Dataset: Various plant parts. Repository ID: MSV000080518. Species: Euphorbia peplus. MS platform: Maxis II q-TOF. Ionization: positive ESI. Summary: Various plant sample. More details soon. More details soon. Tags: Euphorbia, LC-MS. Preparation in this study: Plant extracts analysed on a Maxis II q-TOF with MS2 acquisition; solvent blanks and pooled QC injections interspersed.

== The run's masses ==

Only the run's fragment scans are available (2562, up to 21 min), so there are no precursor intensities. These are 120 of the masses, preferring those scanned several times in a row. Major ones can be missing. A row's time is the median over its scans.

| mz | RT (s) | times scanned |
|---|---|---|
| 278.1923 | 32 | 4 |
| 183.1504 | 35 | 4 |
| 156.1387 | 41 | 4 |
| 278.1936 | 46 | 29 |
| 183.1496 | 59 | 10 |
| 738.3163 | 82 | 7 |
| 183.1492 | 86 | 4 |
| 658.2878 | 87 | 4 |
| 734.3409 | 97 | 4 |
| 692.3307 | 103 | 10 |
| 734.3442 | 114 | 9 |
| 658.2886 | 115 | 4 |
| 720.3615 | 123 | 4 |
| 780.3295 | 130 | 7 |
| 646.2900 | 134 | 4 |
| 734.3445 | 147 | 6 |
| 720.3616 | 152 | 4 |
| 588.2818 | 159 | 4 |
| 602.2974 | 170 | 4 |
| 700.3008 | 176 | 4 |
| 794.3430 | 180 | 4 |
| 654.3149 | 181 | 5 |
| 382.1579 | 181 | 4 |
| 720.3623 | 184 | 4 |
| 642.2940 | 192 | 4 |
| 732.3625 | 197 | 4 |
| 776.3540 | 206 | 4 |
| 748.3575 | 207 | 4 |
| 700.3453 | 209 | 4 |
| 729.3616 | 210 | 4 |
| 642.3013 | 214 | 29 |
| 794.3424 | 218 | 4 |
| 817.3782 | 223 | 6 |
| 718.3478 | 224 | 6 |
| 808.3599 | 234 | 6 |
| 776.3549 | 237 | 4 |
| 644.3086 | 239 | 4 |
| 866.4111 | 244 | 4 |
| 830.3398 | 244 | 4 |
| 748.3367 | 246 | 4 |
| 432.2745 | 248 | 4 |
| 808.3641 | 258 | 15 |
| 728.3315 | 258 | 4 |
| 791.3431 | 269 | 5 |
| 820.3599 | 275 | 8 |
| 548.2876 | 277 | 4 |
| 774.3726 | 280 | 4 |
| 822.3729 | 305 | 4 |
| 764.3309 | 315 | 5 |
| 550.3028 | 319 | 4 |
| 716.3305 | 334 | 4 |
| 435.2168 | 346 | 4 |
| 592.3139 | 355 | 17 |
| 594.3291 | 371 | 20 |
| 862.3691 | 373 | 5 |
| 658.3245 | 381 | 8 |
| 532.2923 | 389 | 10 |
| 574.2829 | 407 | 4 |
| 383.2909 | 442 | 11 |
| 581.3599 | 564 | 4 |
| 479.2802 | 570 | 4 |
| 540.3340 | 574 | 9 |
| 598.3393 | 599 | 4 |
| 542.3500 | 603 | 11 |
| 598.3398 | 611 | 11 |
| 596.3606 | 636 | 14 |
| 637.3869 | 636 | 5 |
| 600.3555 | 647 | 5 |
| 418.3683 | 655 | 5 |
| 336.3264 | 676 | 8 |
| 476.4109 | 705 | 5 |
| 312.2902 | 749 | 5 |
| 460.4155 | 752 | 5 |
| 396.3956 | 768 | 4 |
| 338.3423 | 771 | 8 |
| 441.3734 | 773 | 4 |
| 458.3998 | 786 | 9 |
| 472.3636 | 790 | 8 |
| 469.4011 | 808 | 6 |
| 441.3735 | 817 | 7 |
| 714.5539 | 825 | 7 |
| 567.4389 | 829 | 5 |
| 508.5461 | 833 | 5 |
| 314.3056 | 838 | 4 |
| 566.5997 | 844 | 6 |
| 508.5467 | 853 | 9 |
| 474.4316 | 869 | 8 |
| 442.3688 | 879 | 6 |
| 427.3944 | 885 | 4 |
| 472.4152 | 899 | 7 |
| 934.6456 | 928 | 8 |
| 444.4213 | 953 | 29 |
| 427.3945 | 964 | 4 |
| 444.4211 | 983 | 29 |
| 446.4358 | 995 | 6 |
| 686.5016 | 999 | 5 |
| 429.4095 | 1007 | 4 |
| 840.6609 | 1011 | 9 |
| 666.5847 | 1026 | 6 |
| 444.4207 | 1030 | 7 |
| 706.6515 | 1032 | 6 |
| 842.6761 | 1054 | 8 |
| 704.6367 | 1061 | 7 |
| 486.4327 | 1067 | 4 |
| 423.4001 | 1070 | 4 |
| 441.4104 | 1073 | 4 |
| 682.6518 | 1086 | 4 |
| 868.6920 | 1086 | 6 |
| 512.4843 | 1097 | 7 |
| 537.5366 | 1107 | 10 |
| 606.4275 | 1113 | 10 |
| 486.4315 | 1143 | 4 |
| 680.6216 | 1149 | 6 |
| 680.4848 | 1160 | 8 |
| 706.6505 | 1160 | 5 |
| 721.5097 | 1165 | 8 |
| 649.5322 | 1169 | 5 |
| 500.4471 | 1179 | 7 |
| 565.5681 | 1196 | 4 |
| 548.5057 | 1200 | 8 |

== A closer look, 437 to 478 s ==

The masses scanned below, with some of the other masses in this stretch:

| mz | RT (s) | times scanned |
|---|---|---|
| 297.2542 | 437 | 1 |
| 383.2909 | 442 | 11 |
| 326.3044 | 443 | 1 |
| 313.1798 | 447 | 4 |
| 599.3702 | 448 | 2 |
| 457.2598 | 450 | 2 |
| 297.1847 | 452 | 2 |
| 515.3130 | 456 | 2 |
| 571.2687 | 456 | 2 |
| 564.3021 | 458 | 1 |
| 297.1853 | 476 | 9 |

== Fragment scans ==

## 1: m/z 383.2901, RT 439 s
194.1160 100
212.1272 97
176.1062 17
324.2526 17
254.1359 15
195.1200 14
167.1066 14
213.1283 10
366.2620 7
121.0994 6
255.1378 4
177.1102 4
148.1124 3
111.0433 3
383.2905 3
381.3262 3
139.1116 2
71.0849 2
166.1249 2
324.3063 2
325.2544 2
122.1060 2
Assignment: Tentative composition C21H39N2O4+. Estimated probability 0.78.
Assigned peaks:
  121.0994: C9H13+
  167.1066: C10H15O2+
  176.1062: C11H14NO+
  194.1160: C11H16NO2+
  212.1272: C11H18NO3+
  254.1359: C13H20NO4+
  324.2526: C19H34NO3+ (loss of C2H5NO)
  366.2620: C21H36NO4+ (loss of NH3)
  383.2905: C21H39N2O4+ precursor

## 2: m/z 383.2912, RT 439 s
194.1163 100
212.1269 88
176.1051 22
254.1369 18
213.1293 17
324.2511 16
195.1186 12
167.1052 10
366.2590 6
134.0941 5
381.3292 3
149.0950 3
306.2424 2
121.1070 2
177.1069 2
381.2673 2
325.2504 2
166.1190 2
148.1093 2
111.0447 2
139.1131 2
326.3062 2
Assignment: Tentative composition C21H39N2O4+. Estimated probability 0.78.
Assigned peaks:
  167.1052: C10H15O2+
  176.1051: C11H14NO+
  194.1163: C11H16NO2+
  212.1269: C11H18NO3+
  254.1369: C13H20NO4+
  324.2511: C19H34NO3+ (loss of C2H5NO)
  366.2590: C21H36NO4+ (loss of NH3)

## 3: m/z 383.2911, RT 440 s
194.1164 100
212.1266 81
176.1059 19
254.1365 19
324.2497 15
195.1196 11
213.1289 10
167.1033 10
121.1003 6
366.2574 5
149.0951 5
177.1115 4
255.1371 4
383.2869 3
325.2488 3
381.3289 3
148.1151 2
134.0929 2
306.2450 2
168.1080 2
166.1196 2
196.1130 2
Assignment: Tentative composition C21H39N2O4+. Estimated probability 0.78.
Assigned peaks:
  121.1003: C9H13+
  149.0951: C10H13O+
  167.1033: C5H15N2O4+
  176.1059: C11H14NO+
  194.1164: C11H16NO2+
  212.1266: C11H18NO3+
  254.1365: C13H20NO4+
  324.2497: C19H34NO3+ (loss of C2H5NO)
  383.2869: C21H39N2O4+ precursor

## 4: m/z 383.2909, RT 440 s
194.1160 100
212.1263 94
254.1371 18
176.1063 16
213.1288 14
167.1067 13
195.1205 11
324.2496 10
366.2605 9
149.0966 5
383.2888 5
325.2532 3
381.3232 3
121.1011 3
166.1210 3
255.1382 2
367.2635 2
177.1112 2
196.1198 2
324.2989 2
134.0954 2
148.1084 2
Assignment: Tentative composition C21H39N2O4+. Estimated probability 0.78.
Assigned peaks:
  149.0966: C10H13O+
  167.1067: C10H15O2+
  176.1063: C11H14NO+
  194.1160: C11H16NO2+
  212.1263: C11H18NO3+
  254.1371: C13H20NO4+
  324.2496: C19H34NO3+ (loss of C2H5NO)
  366.2605: C21H36NO4+ (loss of NH3)
  383.2888: C21H39N2O4+ precursor

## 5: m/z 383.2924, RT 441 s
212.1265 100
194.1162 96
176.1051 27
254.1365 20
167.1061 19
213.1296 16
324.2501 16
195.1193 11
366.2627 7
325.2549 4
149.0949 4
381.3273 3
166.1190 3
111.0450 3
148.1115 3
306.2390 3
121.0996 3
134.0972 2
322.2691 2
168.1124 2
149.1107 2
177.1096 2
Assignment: Tentative composition C21H39N2O4+. Estimated probability 0.78.
Assigned peaks:
  167.1061: C10H15O2+
  176.1051: C11H14NO+
  194.1162: C11H16NO2+
  212.1265: C11H18NO3+
  254.1365: C13H20NO4+
  324.2501: C19H34NO3+ (loss of C2H5NO)
  366.2627: C21H36NO4+ (loss of NH3)

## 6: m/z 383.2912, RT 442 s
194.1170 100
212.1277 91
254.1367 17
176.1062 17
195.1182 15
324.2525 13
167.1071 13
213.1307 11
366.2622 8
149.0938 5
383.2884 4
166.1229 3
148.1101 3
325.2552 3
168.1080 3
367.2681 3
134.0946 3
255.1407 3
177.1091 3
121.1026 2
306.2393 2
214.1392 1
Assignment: Tentative composition C21H39N2O4+. Estimated probability 0.78.
Assigned peaks:
  149.0938: C10H13O+
  167.1071: C10H15O2+
  176.1062: C11H14NO+
  194.1170: C11H16NO2+
  212.1277: C11H18NO3+
  254.1367: C13H20NO4+
  324.2525: C19H34NO3+ (loss of C2H5NO)
  366.2622: C21H36NO4+ (loss of NH3)
  383.2884: C21H39N2O4+ precursor

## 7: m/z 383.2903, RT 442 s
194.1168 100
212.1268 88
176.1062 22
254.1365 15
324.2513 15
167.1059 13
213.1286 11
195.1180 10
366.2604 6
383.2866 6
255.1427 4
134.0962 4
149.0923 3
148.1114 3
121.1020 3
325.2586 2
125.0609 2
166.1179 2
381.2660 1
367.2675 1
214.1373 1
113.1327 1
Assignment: Tentative composition C21H39N2O4+. Estimated probability 0.78.
Assigned peaks:
  167.1059: C10H15O2+
  176.1062: C11H14NO+
  194.1168: C11H16NO2+
  212.1268: C11H18NO3+
  254.1365: C13H20NO4+
  324.2513: C19H34NO3+ (loss of C2H5NO)
  366.2604: C21H36NO4+ (loss of NH3)
  383.2866: C21H39N2O4+ precursor

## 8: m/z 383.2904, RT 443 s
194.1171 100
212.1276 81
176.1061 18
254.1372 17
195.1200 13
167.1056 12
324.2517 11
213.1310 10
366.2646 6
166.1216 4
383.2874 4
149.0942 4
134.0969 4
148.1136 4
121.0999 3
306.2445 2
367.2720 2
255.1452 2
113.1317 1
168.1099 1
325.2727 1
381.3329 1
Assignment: Tentative composition C21H39N2O4+. Estimated probability 0.78.
Assigned peaks:
  166.1216: C10H16NO+
  167.1056: C10H15O2+
  176.1061: C11H14NO+
  194.1171: C11H16NO2+
  212.1276: C11H18NO3+
  254.1372: C13H20NO4+
  324.2517: C19H34NO3+ (loss of C2H5NO)
  366.2646: C21H36NO4+ (loss of NH3)
  383.2874: C21H39N2O4+ precursor

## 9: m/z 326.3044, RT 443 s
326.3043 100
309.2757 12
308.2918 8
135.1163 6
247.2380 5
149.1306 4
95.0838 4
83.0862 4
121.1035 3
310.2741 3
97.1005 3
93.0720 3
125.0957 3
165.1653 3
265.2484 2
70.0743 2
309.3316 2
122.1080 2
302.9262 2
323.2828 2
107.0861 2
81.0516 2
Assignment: Likely formula C20H39NO2 ([M+H]+, ion C20H40NO2+). Estimated probability 0.72.
Assigned peaks:
  83.0862: C6H11+
  95.0838: C7H11+
  97.1005: C7H13+
  107.0861: C8H11+
  125.0957: C8H13O+
  135.1163: C10H15+
  149.1306: C11H17+
  308.2918: C20H38NO+ (loss of H2O)
  309.2757: C20H37O2+ (loss of NH3)
  310.2741: C19H36NO2+ (loss of CH4)
  326.3043: C20H40NO2+ precursor

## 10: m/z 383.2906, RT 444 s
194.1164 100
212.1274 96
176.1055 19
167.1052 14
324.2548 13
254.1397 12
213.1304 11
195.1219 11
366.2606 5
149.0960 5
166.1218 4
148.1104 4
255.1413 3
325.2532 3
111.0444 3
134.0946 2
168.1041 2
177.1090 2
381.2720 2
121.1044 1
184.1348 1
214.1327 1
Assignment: Tentative composition C21H39N2O4+. Estimated probability 0.78.
Assigned peaks:
  149.0960: C10H13O+
  166.1218: C10H16NO+
  167.1052: C10H15O2+
  176.1055: C11H14NO+
  194.1164: C11H16NO2+
  212.1274: C11H18NO3+
  254.1397: C13H20NO4+
  324.2548: C19H34NO3+ (loss of C2H5NO)
  366.2606: C21H36NO4+ (loss of NH3)

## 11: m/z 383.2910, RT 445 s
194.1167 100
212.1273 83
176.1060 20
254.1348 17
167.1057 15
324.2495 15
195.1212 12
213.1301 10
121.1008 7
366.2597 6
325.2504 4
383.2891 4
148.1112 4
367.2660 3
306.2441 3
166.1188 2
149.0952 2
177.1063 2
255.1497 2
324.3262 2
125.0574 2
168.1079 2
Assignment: Tentative composition C21H39N2O4+. Estimated probability 0.78.
Assigned peaks:
  121.1008: C9H13+
  167.1057: C10H15O2+
  176.1060: C11H14NO+
  194.1167: C11H16NO2+
  212.1273: C11H18NO3+
  324.2495: C19H34NO3+ (loss of C2H5NO)
  366.2597: C21H36NO4+ (loss of NH3)
  383.2891: C21H39N2O4+ precursor

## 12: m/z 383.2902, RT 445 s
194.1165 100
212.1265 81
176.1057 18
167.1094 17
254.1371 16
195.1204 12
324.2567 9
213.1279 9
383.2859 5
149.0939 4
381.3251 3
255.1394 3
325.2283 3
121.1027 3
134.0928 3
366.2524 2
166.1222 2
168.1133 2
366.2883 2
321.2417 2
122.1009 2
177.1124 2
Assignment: Tentative composition C21H39N2O4+. Estimated probability 0.78.
Assigned peaks:
  149.0939: C10H13O+
  176.1057: C11H14NO+
  194.1165: C11H16NO2+
  212.1265: C11H18NO3+
  254.1371: C13H20NO4+
  383.2859: C21H39N2O4+ precursor

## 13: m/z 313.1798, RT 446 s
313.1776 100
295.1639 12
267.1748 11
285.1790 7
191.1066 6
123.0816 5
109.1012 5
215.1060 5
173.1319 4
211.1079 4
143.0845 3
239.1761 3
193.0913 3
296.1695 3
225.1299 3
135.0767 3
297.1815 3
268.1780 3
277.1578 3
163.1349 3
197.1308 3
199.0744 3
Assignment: Ion formula C20H25O3+; adduct and structure open.

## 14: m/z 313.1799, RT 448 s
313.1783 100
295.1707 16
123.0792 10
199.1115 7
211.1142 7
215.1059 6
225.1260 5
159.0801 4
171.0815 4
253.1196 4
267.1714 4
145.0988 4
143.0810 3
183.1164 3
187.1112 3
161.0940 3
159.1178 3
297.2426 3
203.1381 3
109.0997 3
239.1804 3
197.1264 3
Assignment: Ion formula C20H25O3+; adduct and structure open. Estimated probability 0.98.
Assigned peaks:
  109.0997: C8H13+
  123.0792: C8H11O+
  159.0801: C11H11O+
  159.1178: C12H15+
  161.0940: C11H13O+
  171.0815: C12H11O+
  183.1164: C14H15+
  187.1112: C13H15O+
  199.1115: C14H15O+
  215.1059: C14H15O2+ (loss of C6H10O)
  225.1260: C16H17O+ (loss of C4H8O2)
  239.1804: C18H23+ (loss of C2H2O3)
  253.1196: C17H17O2+ (loss of C3H8O)
  267.1714: C19H23O+ (loss of CH2O2)
  295.1707: C20H23O2+ (loss of H2O)
  313.1783: C20H25O3+ precursor

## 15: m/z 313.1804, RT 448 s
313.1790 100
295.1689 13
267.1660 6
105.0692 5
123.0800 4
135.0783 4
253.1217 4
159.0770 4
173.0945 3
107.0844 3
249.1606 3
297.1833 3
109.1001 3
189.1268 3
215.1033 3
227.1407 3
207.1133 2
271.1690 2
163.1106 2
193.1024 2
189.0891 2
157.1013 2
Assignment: Tentative composition C20H25O3+. Estimated probability 0.89.
Possible structures for C20H24O3 [M+H]+ (probability):
  0.14 CC(=O)Oc1ccc2c(c1)C(O)CC1C2CCC2(C)C=CCC12
  0.86 not listed
Assigned peaks:
  105.0692: C8H9+
  107.0844: C8H11+
  109.1001: C8H13+
  123.0800: C8H11O+
  135.0783: C9H11O+
  157.1013: C12H13+
  163.1106: C11H15O+
  173.0945: C12H13O+
  189.0891: C12H13O2+
  189.1268: C13H17O+
  193.1024: C15H13+
  227.1407: C16H19O+ (loss of C4H6O2)
  249.1606: C19H21+ (loss of CH2O2 + H2O)
  253.1217: C17H17O2+ (loss of C3H8O)
  271.1690: C18H23O2+ (loss of C2H2O)
  295.1689: C20H23O2+ (loss of H2O)
  313.1790: C20H25O3+ precursor

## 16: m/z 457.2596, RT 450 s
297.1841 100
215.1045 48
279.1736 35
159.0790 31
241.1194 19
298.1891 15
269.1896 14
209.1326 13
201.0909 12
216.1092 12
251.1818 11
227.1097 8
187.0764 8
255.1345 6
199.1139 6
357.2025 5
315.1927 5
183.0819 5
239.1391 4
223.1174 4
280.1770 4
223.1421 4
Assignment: Ion formula C27H37O6+; adduct and structure open. Estimated probability 0.91.
Assigned peaks:
  159.0790: C11H11O+
  183.0819: C13H11O+
  187.0764: C12H11O2+
  201.0909: C13H13O2+
  209.1326: C16H17+
  215.1045: C14H15O2+
  223.1174: C9H19O6+
  241.1194: C16H17O2+
  251.1818: C12H27O5+
  255.1345: C17H19O2+
  269.1896: C19H25O+
  279.1736: C20H23O+
  297.1841: C20H25O2+
  315.1927: C20H27O3+
  357.2025: C22H29O4+

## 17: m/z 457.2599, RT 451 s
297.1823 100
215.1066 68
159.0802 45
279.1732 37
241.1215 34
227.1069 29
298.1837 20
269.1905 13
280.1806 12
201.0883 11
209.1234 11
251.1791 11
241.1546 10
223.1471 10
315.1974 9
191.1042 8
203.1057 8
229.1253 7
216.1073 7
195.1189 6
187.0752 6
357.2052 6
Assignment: Ion formula C27H37O6+; adduct and structure open. Estimated probability 0.91.
Assigned peaks:
  159.0802: C11H11O+
  187.0752: C12H11O2+
  191.1042: C12H15O2+
  201.0883: C13H13O2+
  203.1057: C13H15O2+
  215.1066: C14H15O2+
  223.1471: C17H19+
  227.1069: C15H15O2+
  241.1215: C16H17O2+
  251.1791: C19H23+
  269.1905: C19H25O+
  279.1732: C20H23O+
  297.1823: C20H25O2+
  315.1974: C20H27O3+
  357.2052: C22H29O4+

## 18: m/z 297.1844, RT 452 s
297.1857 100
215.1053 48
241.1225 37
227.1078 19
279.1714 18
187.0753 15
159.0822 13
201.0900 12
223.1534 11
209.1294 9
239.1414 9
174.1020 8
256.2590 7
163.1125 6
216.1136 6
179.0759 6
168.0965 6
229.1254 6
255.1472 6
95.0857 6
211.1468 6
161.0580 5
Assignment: Ion formula C20H25O2+; adduct and structure open. Estimated probability 0.91.
Assigned peaks:
  95.0857: C7H11+
  161.0580: C10H9O2+
  163.1125: C11H15O+
  187.0753: C12H11O2+
  201.0900: C13H13O2+ (loss of C7H12)
  209.1294: C16H17+ (loss of C4H8O2)
  211.1468: C16H19+ (loss of C4H6O2)
  215.1053: C14H15O2+ (loss of C6H10)
  227.1078: C15H15O2+ (loss of C5H10)
  239.1414: C17H19O+ (loss of C3H6O)
  241.1225: C16H17O2+ (loss of C4H8)
  279.1714: C20H23O+ (loss of H2O)
  297.1857: C20H25O2+ precursor

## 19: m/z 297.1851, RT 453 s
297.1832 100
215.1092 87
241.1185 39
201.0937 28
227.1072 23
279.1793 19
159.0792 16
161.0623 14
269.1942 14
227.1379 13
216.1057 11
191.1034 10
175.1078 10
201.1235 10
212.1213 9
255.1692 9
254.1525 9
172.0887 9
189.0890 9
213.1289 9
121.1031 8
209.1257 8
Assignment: Tentative composition C20H25O2+. Some main peaks are unassigned, so the spectrum may be mixed.

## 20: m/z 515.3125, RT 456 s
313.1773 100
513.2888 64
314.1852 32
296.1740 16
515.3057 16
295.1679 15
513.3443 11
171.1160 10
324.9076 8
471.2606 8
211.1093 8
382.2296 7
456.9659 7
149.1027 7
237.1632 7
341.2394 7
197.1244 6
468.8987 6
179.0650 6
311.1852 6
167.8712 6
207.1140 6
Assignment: Tentative composition C29H43N2O6+. Another ion of the same compound would help confirm this. Estimated probability 0.70.
Assigned peaks:
  171.1160: C13H15+
  179.0650: C5H11N2O5+
  237.1632: C18H21+
  295.1679: C20H23O2+
  311.1852: C17H27O5+
  341.2394: C18H33N2O4+
  515.3057: C29H43N2O6+ precursor

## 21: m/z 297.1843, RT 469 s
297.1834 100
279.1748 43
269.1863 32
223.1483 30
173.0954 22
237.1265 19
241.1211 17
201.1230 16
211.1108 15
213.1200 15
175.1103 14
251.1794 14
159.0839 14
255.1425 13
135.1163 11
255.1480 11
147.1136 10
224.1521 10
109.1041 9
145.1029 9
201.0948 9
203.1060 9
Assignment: Ion formula C20H25O2+; adduct and structure open. Estimated probability 0.97.
Assigned peaks:
  135.1163: C10H15+
  173.0954: C12H13O+
  175.1103: C12H15O+
  203.1060: C13H15O2+ (loss of C7H10)
  211.1108: C15H15O+ (loss of C5H10O)
  223.1483: C17H19+ (loss of C3H6O2)
  237.1265: C17H17O+ (loss of C3H8O)
  241.1211: C16H17O2+ (loss of C4H8)
  251.1794: C19H23+ (loss of CH2O2)
  269.1863: C19H25O+ (loss of CO)
  279.1748: C20H23O+ (loss of H2O)
  297.1834: C20H25O2+ precursor

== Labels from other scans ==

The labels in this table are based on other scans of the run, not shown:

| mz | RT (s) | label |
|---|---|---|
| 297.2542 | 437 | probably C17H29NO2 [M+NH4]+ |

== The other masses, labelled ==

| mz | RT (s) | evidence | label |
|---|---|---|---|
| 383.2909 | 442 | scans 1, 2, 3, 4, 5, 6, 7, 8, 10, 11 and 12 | tentatively C21H39N2O4+ |
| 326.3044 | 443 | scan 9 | probably C20H39NO2 [M+H]+ |
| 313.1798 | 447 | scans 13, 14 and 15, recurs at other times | probably C20H25O3+ (perhaps background, or a peak's tail) |
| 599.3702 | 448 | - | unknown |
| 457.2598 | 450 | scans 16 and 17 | C27H37O6+ |
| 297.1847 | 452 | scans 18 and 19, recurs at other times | C20H25O2+ (perhaps background, or a peak's tail) |
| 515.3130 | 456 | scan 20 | tentatively C29H43N2O6+ |
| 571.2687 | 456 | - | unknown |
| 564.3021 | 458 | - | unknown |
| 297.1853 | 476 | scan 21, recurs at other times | C20H25O2+ (perhaps background, or a peak's tail) |